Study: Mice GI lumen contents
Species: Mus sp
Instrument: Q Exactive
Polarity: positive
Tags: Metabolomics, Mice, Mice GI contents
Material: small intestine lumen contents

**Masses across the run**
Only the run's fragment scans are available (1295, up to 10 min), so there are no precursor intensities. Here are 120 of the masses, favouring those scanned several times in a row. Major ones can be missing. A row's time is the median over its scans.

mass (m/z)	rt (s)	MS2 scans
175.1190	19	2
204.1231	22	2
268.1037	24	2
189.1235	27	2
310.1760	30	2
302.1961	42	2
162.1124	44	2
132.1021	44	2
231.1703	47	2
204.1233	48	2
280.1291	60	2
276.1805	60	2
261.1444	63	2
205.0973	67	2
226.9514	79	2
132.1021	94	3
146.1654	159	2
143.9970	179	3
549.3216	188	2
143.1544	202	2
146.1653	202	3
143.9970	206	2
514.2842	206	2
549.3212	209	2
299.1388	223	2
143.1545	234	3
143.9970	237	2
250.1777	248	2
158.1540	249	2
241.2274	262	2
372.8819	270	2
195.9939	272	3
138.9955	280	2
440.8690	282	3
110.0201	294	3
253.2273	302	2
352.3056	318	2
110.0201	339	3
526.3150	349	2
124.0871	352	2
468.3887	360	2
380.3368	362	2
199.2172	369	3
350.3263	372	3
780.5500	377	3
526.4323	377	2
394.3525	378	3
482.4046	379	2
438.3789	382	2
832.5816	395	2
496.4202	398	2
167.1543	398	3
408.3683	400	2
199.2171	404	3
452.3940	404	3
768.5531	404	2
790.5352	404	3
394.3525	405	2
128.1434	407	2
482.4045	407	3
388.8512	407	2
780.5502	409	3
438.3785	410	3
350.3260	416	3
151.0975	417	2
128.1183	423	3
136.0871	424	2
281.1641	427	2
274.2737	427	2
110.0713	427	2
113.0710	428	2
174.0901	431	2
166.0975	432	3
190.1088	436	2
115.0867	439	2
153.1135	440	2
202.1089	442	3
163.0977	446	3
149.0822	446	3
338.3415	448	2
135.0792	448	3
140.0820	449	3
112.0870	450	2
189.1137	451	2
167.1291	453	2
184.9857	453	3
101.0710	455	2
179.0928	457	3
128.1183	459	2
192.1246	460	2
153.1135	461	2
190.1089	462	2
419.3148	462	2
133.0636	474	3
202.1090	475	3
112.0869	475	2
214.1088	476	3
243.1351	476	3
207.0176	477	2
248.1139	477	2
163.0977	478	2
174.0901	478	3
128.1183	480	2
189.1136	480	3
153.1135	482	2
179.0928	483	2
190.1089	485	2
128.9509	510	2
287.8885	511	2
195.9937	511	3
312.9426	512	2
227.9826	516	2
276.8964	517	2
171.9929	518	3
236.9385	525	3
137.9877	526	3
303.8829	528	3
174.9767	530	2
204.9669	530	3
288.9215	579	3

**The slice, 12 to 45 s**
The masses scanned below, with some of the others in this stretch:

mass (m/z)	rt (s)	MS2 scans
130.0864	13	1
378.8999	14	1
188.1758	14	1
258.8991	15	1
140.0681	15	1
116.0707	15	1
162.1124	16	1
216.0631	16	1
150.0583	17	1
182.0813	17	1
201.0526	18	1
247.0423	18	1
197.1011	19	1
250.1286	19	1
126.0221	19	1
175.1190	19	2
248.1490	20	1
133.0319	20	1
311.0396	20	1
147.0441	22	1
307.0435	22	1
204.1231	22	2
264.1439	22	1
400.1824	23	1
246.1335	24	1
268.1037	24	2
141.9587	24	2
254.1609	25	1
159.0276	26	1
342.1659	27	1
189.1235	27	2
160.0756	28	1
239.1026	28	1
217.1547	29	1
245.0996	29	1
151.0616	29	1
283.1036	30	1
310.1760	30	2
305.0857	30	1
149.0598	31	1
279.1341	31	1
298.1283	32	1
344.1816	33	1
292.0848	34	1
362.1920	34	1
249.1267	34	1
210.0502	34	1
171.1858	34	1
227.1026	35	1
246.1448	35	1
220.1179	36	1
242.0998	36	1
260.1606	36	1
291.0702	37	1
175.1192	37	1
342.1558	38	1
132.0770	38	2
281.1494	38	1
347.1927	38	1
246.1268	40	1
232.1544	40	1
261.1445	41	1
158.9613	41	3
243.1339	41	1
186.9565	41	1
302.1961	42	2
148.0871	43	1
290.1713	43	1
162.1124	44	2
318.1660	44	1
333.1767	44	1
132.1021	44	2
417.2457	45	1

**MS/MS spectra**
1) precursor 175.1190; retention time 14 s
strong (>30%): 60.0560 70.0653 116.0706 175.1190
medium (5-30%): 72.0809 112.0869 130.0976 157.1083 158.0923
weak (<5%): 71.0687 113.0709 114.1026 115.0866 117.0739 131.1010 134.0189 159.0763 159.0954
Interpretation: Arginine, C6H14N4O2, [M+H]+, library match (level 2). SMILES N=C(N)NCCCC(N)C(=O)O. Compound class: Organic acids and derivatives / Carboxylic acids and derivatives.
Peak assignments:
  175.1190 C6H15N4O2+ (precursor)
  158.0923 C6H12N3O2+ (loss of NH3)
  157.1083 C6H13N4O+ (loss of H2O)
  130.0976 C5H12N3O+ (loss of CH3NO)
  116.0706 C5H10NO2+ (*CCCC(N)C(=O)O)
  115.0866 C5H11N2O+ (loss of CH4N2O)
  114.1026 C5H12N3+ (loss of CH3NO2)
  113.0709 C5H9N2O+ (loss of CH6N2O)
  112.0869 C5H10N3+ (loss of CH5NO2)
  72.0809 C4H10N+
  70.0653 C4H8N+

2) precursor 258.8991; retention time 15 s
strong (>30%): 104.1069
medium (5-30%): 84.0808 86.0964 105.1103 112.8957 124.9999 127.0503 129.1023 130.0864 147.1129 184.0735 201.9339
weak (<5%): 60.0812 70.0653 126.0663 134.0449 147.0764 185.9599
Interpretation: No confident formula. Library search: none.

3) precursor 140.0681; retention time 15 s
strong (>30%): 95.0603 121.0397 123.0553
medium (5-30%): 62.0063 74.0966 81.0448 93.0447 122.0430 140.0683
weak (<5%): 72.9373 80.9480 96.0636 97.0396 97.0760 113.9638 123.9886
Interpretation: Ion formula C5H11NNaO2+; adduct and structure open. Another ion of the same compound would help confirm this. Much of the strong signal is not assigned to this ion.

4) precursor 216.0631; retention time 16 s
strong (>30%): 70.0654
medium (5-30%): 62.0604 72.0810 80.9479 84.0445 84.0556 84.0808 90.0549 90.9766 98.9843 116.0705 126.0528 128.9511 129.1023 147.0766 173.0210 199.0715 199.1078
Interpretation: Likely glycerol-3-phosphoethanolamine, NCCOP(=O)(O)OCC(O)CO (C5H14NO6P, [M+H]+). A better scan would help confirm this. Estimated probability 0.75.
Candidates for C5H14NO6P [M+H]+, with the chance of each:
  glycerol-3-phosphoethanolamine, NCCOP(=O)(O)OCC(O)CO: 0.75
  none of these: 0.25
Peak assignments:
  173.0210 C3H10O6P+ (loss of C2H5N)
  116.0705 C5H10NO2+
  98.9843 H4O4P+
  90.0549 C3H8NO2+
  84.0808 C5H10N+
  84.0445 C4H6NO+
  72.0810 C4H10N+
  70.0654 C4H8N+
  62.0604 C2H8NO+

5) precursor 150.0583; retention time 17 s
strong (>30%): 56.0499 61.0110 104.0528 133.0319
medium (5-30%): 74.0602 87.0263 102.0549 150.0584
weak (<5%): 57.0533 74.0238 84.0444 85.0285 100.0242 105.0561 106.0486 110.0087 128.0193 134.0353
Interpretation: [M+H]+ of Methionine (C5H11NO2S); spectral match. CSCCC(N)C(=O)O. (Carboxylic acids and derivatives).
Peak assignments:
  150.0584 C5H12NO2S+ (precursor)
  133.0319 C5H9O2S+ (loss of NH3)
  104.0528 C4H10NS+ (loss of CH2O2)
  102.0549 C4H8NO2+ (loss of CH4S)
  87.0263 C4H7S+ (loss of CH5NO2)
  85.0285 C4H5O2+
  84.0444 C4H6NO+
  74.0602 C3H8NO+ (loss of C2H4OS)
  74.0238 C2H4NO2+ (loss of C3H8S)
  61.0110 C2H5S+ (loss of C3H7NO2)
  56.0499 C3H6N+ (loss of C2H6O2S)

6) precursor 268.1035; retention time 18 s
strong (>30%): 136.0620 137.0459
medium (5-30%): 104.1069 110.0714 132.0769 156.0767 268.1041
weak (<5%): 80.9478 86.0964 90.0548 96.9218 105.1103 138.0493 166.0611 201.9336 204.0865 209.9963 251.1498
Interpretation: Likely Adenosine, Nc1ncnc2c1ncn2C1OC(CO)C(O)C1O (C10H13N5O4, [M+H]+). Estimated probability 0.79. Likely class: Purine nucleosides.
Candidates for C10H13N5O4 [M+H]+, with the chance of each:
  Adenosine, Nc1ncnc2c1ncn2C1OC(CO)C(O)C1O: 0.79
  none of these: 0.21
Peak assignments:
  268.1041 C10H14N5O4+ (precursor)
  156.0767 C6H10N3O2+
  137.0459 C5H5N4O+
  136.0620 C5H6N5+ protonated adenine
  132.0769 C4H10N3O2+
  110.0714 C5H8N3+

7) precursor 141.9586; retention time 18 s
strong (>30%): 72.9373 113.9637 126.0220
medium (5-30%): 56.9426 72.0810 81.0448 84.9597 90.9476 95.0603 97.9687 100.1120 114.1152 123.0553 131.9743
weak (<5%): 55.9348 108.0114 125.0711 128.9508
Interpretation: Likely inorganic or metal-containing ion. Estimated probability 0.80.

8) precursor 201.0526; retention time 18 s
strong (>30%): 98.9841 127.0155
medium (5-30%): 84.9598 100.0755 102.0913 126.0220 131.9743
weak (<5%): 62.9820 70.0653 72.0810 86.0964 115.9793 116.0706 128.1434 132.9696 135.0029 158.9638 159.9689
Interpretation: Ion C5H14O6P+, likely [M+H]+ of C5H13O6P; structure open. Estimated probability 0.83.
Candidates for C5H13O6P [M+H]+, with the chance of each:
  1,3-dihydroxypropan-2-yl ethyl hydrogen phosphate, CCOP(=O)(O)OC(CO)CO: 0.19
  2,3-dihydroxypropyl ethyl hydrogen phosphate, CCOP(=O)(O)OCC(O)CO: 0.17
  none of these: 0.64
Peak assignments:
  127.0155 C2H8O4P+ (loss of C3H6O2)
  98.9841 H4O4P+

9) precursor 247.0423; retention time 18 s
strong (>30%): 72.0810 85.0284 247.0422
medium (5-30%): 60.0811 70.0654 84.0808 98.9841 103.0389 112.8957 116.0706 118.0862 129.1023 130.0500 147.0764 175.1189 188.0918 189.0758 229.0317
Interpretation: Precursor loses H2O to 229.0317. By mass alone: 103.0389 C4H7O3+, 85.0284 C4H5O2+. Formula candidates: C5H15N2O5S2+ 0.24. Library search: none.

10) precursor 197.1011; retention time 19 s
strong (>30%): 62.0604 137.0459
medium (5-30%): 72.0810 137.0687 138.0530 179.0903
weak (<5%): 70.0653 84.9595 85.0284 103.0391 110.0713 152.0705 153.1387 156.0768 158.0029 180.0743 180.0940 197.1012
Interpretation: Comes out with scan 1, and together they fit one molecule, C6H14N4O2, as [M+H]+ there and [M+Na]+ here. So this ion is probably C6H14N4NaO2+.
Candidates for C6H14N4O2 [M+Na]+, with the chance of each:
  Arginine, NC(N)=NCCCC(N)C(=O)O: 0.12
  none of these: 0.88
Peak assignments:
  197.1012 C6H14N4NaO2+ (precursor)
  179.0903 C6H12N4NaO+ (loss of H2O)
  138.0530 C5H9NNaO2+ (loss of CH5N3)
  137.0687 C5H10N2NaO+ (loss of CH4N2O)
  85.0284 C4H5O2+
  72.0810 C4H10N+
  62.0604 C2H8NO+

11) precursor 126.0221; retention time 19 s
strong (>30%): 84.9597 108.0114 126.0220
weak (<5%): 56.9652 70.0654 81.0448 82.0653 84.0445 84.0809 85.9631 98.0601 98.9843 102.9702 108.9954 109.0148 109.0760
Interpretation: Ion formula C2H8NO3S+; adduct and structure open.

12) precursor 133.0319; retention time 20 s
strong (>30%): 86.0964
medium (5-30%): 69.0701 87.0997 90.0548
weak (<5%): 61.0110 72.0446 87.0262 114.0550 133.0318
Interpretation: Appears at about the same time as scan 5, and the two masses fit one molecule, C5H11NO2S, as [M+H]+ there and [M+H-NH3]+ here. Without that clue: By mass alone: 69.0701 C5H9+. No confident formula. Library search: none.

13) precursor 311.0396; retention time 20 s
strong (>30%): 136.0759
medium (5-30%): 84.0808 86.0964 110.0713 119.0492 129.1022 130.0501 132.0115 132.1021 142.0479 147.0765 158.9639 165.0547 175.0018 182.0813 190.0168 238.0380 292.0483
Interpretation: By mass alone: 147.0765 C5H11N2O3+, 130.0501 C5H8NO3+, 110.0713 C5H8N3+, 86.0964 C5H12N+, 84.0808 C5H10N+. No confident formula. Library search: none.

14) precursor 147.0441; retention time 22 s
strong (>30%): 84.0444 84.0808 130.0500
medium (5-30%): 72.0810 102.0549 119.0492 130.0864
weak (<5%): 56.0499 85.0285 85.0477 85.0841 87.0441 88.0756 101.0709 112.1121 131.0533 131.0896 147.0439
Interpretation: By mass alone: 84.0808 C5H10N+, 84.0444 C4H6NO+, 72.0810 C4H10N+. No confident formula. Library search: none.

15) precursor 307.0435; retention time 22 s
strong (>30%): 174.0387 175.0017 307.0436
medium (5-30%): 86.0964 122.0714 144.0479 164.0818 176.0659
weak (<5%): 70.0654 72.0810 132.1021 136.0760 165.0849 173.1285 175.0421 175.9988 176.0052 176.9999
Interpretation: [M+K]+ of C10H12N4O5; best candidate, uncertain: Inosine, O=c1nc[nH]c2c1ncn2C1OC(CO)C(O)C1O. Another ion of the same compound would help confirm this. Estimated probability 0.64.
Peak assignments:
  307.0436 C10H12KN4O5+ (precursor)
  176.0659 C5H10N3O4+
  175.0017 C5H4KN4O+
  174.0387 C4H6N4O4+•
  164.0818 C8H10N3O+
  122.0714 C6H8N3+

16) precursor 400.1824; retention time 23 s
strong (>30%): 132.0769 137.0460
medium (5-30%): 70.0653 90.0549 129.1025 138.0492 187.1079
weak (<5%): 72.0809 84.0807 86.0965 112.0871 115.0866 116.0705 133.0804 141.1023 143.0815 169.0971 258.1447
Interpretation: By mass alone: 137.0460 C5H5N4O+, 129.1025 C6H13N2O+, 90.0549 C3H8NO2+, 70.0653 C4H8N+. Formula candidates: C16H26N5O7+ 0.36. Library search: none.

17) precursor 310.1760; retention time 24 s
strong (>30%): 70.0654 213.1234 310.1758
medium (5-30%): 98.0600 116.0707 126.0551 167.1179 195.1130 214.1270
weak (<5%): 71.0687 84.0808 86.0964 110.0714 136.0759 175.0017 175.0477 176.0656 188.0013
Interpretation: [M+H]+ of C15H23N3O4; probably Pro-Pro-Pro, O=C(O)C1CCCN1C(=O)C1CCCN1C(=O)C1CCCN1 or a near isomer. Estimated probability 0.78. Likely class: Polypeptides.
Peak assignments:
  310.1758 C15H24N3O4+ (precursor)
  213.1234 C10H17N2O3+ (loss of C5H7NO)
  195.1130 C10H15N2O2+
  167.1179 C9H15N2O+
  136.0759 C8H10NO+
  126.0551 C6H8NO2+
  116.0707 C5H10NO2+
  98.0600 C5H8NO+
  70.0654 C4H8N+

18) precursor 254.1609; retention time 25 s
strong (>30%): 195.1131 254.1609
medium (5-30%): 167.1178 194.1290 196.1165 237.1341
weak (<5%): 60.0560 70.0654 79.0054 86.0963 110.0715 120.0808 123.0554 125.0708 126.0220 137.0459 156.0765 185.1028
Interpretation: [M+H]+ of C11H19N5O2; a weak lead is Verpacamide A, NC(N)=NCCCC1NC(=O)C2CCCN2C1=O or something close to it. Estimated probability 0.59. Likely class: Carboxylic acids and derivatives.
Peak assignments:
  254.1609 C11H20N5O2+ (precursor)
  237.1341 C11H17N4O2+ (loss of NH3)
  195.1131 C10H15N2O2+ (loss of CH5N3)
  194.1290 C10H16N3O+ (loss of CH4N2O)
  167.1178 C9H15N2O+ (loss of C2H5N3O)
  123.0554 C6H7N2O+
  110.0715 C5H8N3+

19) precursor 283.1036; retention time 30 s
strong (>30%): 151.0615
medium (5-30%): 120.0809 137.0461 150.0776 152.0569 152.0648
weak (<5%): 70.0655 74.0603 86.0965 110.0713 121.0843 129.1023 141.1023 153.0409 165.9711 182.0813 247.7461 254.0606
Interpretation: Ion C11H15N4O5+, likely [M+H]+ of C11H14N4O5; structure open. Estimated probability 0.85.
Candidates for C11H14N4O5 [M+H]+, with the chance of each:
  6-O-methylinosine, COc1ncnc2c1ncn2C1OC(CO)C(O)C1O: 0.07
  1-Methylinosine, Cn1cnc2c(ncn2C2OC(CO)C(O)C2O)c1=O: 0.06
  none of these: 0.87
Peak assignments:
  151.0615 C6H7N4O+
  137.0461 C5H5N4O+
  120.0809 C8H10N+
  110.0713 C5H8N3+
  74.0603 C3H8NO+
  70.0655 C4H8N+

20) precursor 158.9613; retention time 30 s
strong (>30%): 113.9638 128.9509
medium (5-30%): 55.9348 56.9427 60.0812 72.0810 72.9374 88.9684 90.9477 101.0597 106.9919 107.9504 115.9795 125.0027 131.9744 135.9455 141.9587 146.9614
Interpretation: Likely salt cluster ion. Estimated probability 0.80.

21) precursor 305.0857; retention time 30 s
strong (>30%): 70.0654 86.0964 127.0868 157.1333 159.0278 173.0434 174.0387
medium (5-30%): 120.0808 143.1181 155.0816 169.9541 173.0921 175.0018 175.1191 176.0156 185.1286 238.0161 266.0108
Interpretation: Appears at about the same time as scan 19, and together they fit one molecule, C11H14N4O5, as [M+H]+ there and [M+Na]+ here. So this ion is probably C11H14N4NaO5+.
Peak assignments:
  174.0387 C4H6N4O4+•
  173.0921 C7H13N2O3+
  173.0434 C6H6N4NaO+
  159.0278 C5H4N4NaO+
  155.0816 C7H11N2O2+
  127.0868 C6H11N2O+
  120.0808 C8H10N+
  86.0964 C5H12N+
  70.0654 C4H8N+

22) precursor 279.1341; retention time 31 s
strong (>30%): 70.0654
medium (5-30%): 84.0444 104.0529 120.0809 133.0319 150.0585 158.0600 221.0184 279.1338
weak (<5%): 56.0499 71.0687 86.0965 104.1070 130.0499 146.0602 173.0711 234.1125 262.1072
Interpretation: [M+H]+ of C14H18N2O4; probably prolyltyrosine, O=C(O)C(Cc1ccc(O)cc1)NC(=O)C1CCCN1 or a near isomer. Estimated probability 0.74. Likely class: Carboxylic acids and derivatives.
Peak assignments:
  279.1338 C14H19N2O4+ (precursor)
  158.0600 C10H8NO+
  120.0809 C8H10N+
  104.1070 C5H14NO+
  84.0444 C4H6NO+
  70.0654 C4H8N+

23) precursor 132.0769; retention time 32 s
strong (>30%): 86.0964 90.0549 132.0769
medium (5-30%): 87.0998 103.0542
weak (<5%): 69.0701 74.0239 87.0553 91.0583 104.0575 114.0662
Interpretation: Ion formula C4H10N3O2+; adduct and structure open. Much of the strong signal is not assigned to this ion.

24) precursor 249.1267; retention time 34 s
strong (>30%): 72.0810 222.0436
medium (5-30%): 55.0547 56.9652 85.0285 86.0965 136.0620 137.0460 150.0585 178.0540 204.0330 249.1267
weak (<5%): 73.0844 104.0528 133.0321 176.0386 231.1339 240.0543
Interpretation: [M+H]+ of C10H20N2O3S; a weak lead is met-val, CSCCC(N)C(=O)NC(C(=O)O)C(C)C or something close to it. Estimated probability 0.58. Likely class: Carboxylic acids and derivatives. A better scan would help confirm this.
Peak assignments:
  249.1267 C10H21N2O3S+ (precursor)
  178.0540 C6H12NO3S+ (loss of C4H9N)
  150.0585 C5H12NO2S+ (loss of C5H9NO)
  133.0321 C5H9O2S+
  86.0965 C5H12N+
  85.0285 C4H5O2+
  72.0810 C4H10N+
  55.0547 C4H7+

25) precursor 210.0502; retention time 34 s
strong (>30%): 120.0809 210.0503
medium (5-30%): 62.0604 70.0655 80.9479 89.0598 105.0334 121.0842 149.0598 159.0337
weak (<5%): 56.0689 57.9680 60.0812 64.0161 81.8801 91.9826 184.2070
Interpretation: By mass alone: 89.0598 C4H9O2+, 62.0604 C2H8NO+. No confident formula. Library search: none.

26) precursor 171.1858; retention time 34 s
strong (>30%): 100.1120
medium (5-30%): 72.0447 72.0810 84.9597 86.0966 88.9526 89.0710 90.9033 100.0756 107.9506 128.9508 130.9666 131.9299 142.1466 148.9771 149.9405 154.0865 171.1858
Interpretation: Ion C10H23N2+, likely [M+H]+ of C10H22N2; structure open. Much of the strong signal is not assigned to this ion.

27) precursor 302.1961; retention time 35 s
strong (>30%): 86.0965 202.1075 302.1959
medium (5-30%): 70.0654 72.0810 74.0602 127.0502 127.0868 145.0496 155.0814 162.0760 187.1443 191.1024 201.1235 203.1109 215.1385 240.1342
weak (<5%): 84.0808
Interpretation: Best ion formula, uncertain: C15H28NO5+. Estimated probability 0.61.
Candidates for C15H27NO5 [M+H]+, with the chance of each:
  CC1(C)CC(O)CC(C)(C)N1CCOC(=O)CCC(=O)O: 0.20
  CC1(C)CC(O)CC(C)(C)N1C(CCCC(=O)O)C(=O)O (in silico): 0.09
  CC1(C)CC(O)CC(C)(C)N1CCOC(=O)CCOC=O: 0.04
  none of these: 0.67
Peak assignments:
  302.1959 C15H28NO5+ (precursor)
  202.1075 C9H16NO4+
  162.0760 C6H12NO4+
  145.0496 C6H9O4+
  86.0965 C5H12N+
  84.0808 C5H10N+
  74.0602 C3H8NO+
  72.0810 C4H10N+
  70.0654 C4H8N+

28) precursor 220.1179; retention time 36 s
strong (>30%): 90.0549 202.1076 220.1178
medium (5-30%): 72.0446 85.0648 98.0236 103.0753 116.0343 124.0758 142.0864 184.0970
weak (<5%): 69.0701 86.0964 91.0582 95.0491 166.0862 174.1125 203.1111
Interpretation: [M+H]+ of pantothenic acid (C9H17NO5); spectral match. CC(C)(CO)C(O)C(=O)NCCC(=O)O. (Organic oxygen compounds > Organooxygen compounds).
Peak assignments:
  220.1178 C9H18NO5+ (precursor)
  202.1076 C9H16NO4+ (loss of H2O)
  184.0970 C9H14NO3+ (loss of 2 H2O)
  174.1125 C8H16NO3+ (loss of CH2O2)
  166.0862 C9H12NO2+ (loss of 3 H2O)
  142.0864 C7H12NO2+ (loss of C2H6O3)
  124.0758 C7H10NO+
  116.0343 C4H6NO3+ (*C(=O)NCCC(=O)O)
  103.0753 C5H11O2+ (*C(O)C(C)(C)CO)
  98.0236 C4H4NO2+
  95.0491 C6H7O+
  90.0549 C3H8NO2+
  86.0964 C5H12N+
  85.0648 C5H9O+
  72.0446 C3H6NO+
  69.0701 C5H9+

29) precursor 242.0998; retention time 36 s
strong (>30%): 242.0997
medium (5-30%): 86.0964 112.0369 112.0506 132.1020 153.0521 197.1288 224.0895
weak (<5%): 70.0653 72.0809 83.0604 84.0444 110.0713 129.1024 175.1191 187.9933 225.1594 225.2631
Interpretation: Elutes with scan 28, and the two masses fit one molecule, C9H17NO5, as [M+H]+ there and [M+Na]+ here. [M+Na]+ of C9H17NO5; best candidate, uncertain: pantothenic acid, CC(C)(CO)C(O)C(=O)NCCC(=O)O. A better scan would help confirm this. Estimated probability 0.52.
Candidates for C9H17NO5 [M+Na]+, with the chance of each:
  pantothenic acid, CC(C)(CO)C(O)C(=O)NCCC(=O)O: 0.52
  2-[(2,4-dihydroxy-3,3-dimethylbutanoyl)amino]propanoic acid, CC(NC(=O)C(O)C(C)(C)CO)C(=O)O: 0.04
  none of these: 0.44
Peak assignments:
  242.0997 C9H17NNaO5+ (precursor)
  224.0895 C9H15NNaO4+ (loss of H2O)
  153.0521 C6H10NaO3+ (loss of C3H7NO2)
  132.1020 C6H14NO2+
  112.0369 C3H7NNaO2+
  86.0964 C5H12N+
  84.0444 C4H6NO+
  72.0809 C4H10N+
  70.0653 C4H8N+

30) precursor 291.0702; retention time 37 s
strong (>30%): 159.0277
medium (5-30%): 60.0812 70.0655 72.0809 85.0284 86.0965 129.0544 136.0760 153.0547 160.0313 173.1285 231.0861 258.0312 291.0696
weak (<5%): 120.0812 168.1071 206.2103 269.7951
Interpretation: Ion C10H12N4NaO5+, likely [M+Na]+ of C10H12N4O5; structure open. Estimated probability 0.71.
Candidates for C10H12N4O5 [M+Na]+, with the chance of each:
  Inosine, O=c1nc[nH]c2c1ncn2C1OC(CO)C(O)C1O: 0.23
  none of these: 0.77
Peak assignments:
  291.0696 C10H12N4NaO5+ (precursor)
  159.0277 C5H4N4NaO+
  153.0547 C8H9O3+
  136.0760 C8H10NO+
  129.0544 C6H9O3+
  120.0812 C8H10N+
  85.0284 C4H5O2+
  72.0809 C4H10N+
  70.0655 C4H8N+

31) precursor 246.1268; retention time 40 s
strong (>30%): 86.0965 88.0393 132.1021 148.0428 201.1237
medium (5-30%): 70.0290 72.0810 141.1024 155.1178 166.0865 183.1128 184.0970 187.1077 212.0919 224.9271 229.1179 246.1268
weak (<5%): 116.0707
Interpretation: By mass alone: 155.1178 C8H15N2O+, 141.1024 C7H13N2O+, 132.1021 C6H14NO2+, 88.0393 C3H6NO2+, 86.0965 C5H12N+, 72.0810 C4H10N+, 70.0290 C3H4NO+. No confident formula. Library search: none.

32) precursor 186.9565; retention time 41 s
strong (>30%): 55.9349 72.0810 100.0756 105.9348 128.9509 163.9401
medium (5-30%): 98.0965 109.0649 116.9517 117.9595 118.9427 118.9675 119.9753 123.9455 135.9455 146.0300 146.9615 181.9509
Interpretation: Likely inorganic or metal-containing ion. Estimated probability 0.80.

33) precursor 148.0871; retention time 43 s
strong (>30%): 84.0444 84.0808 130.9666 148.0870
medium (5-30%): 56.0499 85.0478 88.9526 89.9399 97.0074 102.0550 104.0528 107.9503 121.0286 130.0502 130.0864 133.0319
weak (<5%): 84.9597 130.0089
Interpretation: By mass alone: 84.0808 C5H10N+. No confident formula. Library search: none.

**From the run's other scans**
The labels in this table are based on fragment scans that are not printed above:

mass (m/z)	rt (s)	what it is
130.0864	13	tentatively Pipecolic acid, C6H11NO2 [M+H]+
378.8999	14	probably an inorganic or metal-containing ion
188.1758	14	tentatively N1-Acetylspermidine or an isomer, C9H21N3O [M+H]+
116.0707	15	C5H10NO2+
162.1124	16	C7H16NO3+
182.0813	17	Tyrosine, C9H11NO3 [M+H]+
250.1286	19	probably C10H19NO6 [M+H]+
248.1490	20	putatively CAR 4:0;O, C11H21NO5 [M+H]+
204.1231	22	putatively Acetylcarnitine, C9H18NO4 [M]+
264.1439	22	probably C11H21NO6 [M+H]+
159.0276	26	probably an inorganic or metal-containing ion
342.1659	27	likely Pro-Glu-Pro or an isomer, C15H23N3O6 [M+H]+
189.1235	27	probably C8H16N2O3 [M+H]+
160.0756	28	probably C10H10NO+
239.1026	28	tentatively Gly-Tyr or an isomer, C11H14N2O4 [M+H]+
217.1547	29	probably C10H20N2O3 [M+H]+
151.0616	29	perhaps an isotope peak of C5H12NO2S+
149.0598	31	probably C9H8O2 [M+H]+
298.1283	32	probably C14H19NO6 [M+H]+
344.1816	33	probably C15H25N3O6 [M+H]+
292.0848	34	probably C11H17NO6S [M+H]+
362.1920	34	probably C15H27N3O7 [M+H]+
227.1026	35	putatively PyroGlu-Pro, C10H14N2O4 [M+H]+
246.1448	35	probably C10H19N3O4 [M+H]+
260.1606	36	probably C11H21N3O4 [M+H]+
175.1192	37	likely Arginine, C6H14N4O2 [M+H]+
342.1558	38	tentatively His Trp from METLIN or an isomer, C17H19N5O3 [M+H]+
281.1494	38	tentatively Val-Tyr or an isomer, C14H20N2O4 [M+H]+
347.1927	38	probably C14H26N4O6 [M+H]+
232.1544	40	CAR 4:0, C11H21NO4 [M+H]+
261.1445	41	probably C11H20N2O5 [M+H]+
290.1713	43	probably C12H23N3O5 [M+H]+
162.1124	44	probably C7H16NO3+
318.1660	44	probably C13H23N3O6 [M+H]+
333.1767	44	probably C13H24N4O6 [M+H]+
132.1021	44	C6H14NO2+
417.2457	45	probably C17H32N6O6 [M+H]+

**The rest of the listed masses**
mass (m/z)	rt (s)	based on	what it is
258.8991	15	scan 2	unassigned
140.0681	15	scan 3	probably C5H11NNaO2+ (the spectrum may be mixed)
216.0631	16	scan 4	likely glycerol-3-phosphoethanolamine, C5H14NO6P [M+H]+
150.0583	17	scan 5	putatively Methionine, C5H11NO2S [M+H]+
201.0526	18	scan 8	probably C5H13O6P [M+H]+
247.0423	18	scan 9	unassigned
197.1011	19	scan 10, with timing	probably [M+Na]+ of the molecule that gives 175.1190 (putatively Arginine)
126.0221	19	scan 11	probably C2H8NO3S+
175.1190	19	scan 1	putatively Arginine, C6H14N4O2 [M+H]+
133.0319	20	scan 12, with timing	probably [M+H-NH3]+ of the molecule that gives 150.0583 (putatively Methionine)
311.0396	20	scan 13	unassigned
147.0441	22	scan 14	unassigned
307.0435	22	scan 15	tentatively Inosine, C10H12N4O5 [M+K]+
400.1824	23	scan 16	unassigned
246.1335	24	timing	probably [M+H-H2O]+ of the molecule that gives 264.1439 (C11H21NO6)
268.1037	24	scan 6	likely Adenosine, C10H13N5O4 [M+H]+
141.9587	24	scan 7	probably an inorganic or metal-containing ion
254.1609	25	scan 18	tentatively Verpacamide A or an isomer, C11H19N5O2 [M+H]+
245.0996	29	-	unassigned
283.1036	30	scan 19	probably C11H14N4O5 [M+H]+
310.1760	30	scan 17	likely Pro-Pro-Pro or an isomer, C15H23N3O4 [M+H]+
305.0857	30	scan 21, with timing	probably [M+Na]+ of the molecule that gives 283.1036 (C11H14N4O5)
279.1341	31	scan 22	likely prolyltyrosine or an isomer, C14H18N2O4 [M+H]+
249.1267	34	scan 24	tentatively met-val or an isomer, C10H20N2O3S [M+H]+
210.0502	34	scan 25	unassigned
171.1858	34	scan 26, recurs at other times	probably C10H22N2 [M+H]+ (the spectrum may be mixed) (perhaps background, or a peak's tail)
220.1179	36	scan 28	putatively pantothenic acid, C9H17NO5 [M+H]+
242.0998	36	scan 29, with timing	probably [M+Na]+ of the molecule that gives 220.1179 (putatively pantothenic acid)
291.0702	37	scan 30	probably C10H12N4O5 [M+Na]+
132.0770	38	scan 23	probably C4H10N3O2+ (the spectrum may be mixed)
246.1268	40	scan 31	unassigned
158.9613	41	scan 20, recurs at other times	probably a salt cluster ion (perhaps background, or a peak's tail)
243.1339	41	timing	probably [M+H-NH3]+ of the molecule that gives 260.1606 (C11H21N3O4)
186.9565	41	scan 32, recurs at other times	probably an inorganic or metal-containing ion (perhaps background, or a peak's tail)
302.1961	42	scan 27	tentatively C15H28NO5+
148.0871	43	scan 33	unassigned

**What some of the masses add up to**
- At 17 s, 2 masses probably come from one molecule, putatively Methionine (C5H11NO2S): 150.0583 [M+H]+ and 133.0319 [M+H-NH3]+.
- At 19 s, 2 masses probably come from one molecule, putatively Arginine (C6H14N4O2): 175.1190 [M+H]+ and 197.1011 [M+Na]+.
- At 22 s, 2 masses probably come from one molecule, C11H21NO6: 264.1439 [M+H]+ and 246.1335 [M+H-H2O]+.
- At 30 s, 2 masses probably come from one molecule, C11H14N4O5: 283.1036 [M+H]+ and 305.0857 [M+Na]+.
- At 36 s, 2 masses probably come from one molecule, putatively pantothenic acid (C9H17NO5): 220.1179 [M+H]+ and 242.0998 [M+Na]+.
- At 36 s, 2 masses probably come from one molecule, C11H21N3O4: 260.1606 [M+H]+ and 243.1339 [M+H-NH3]+.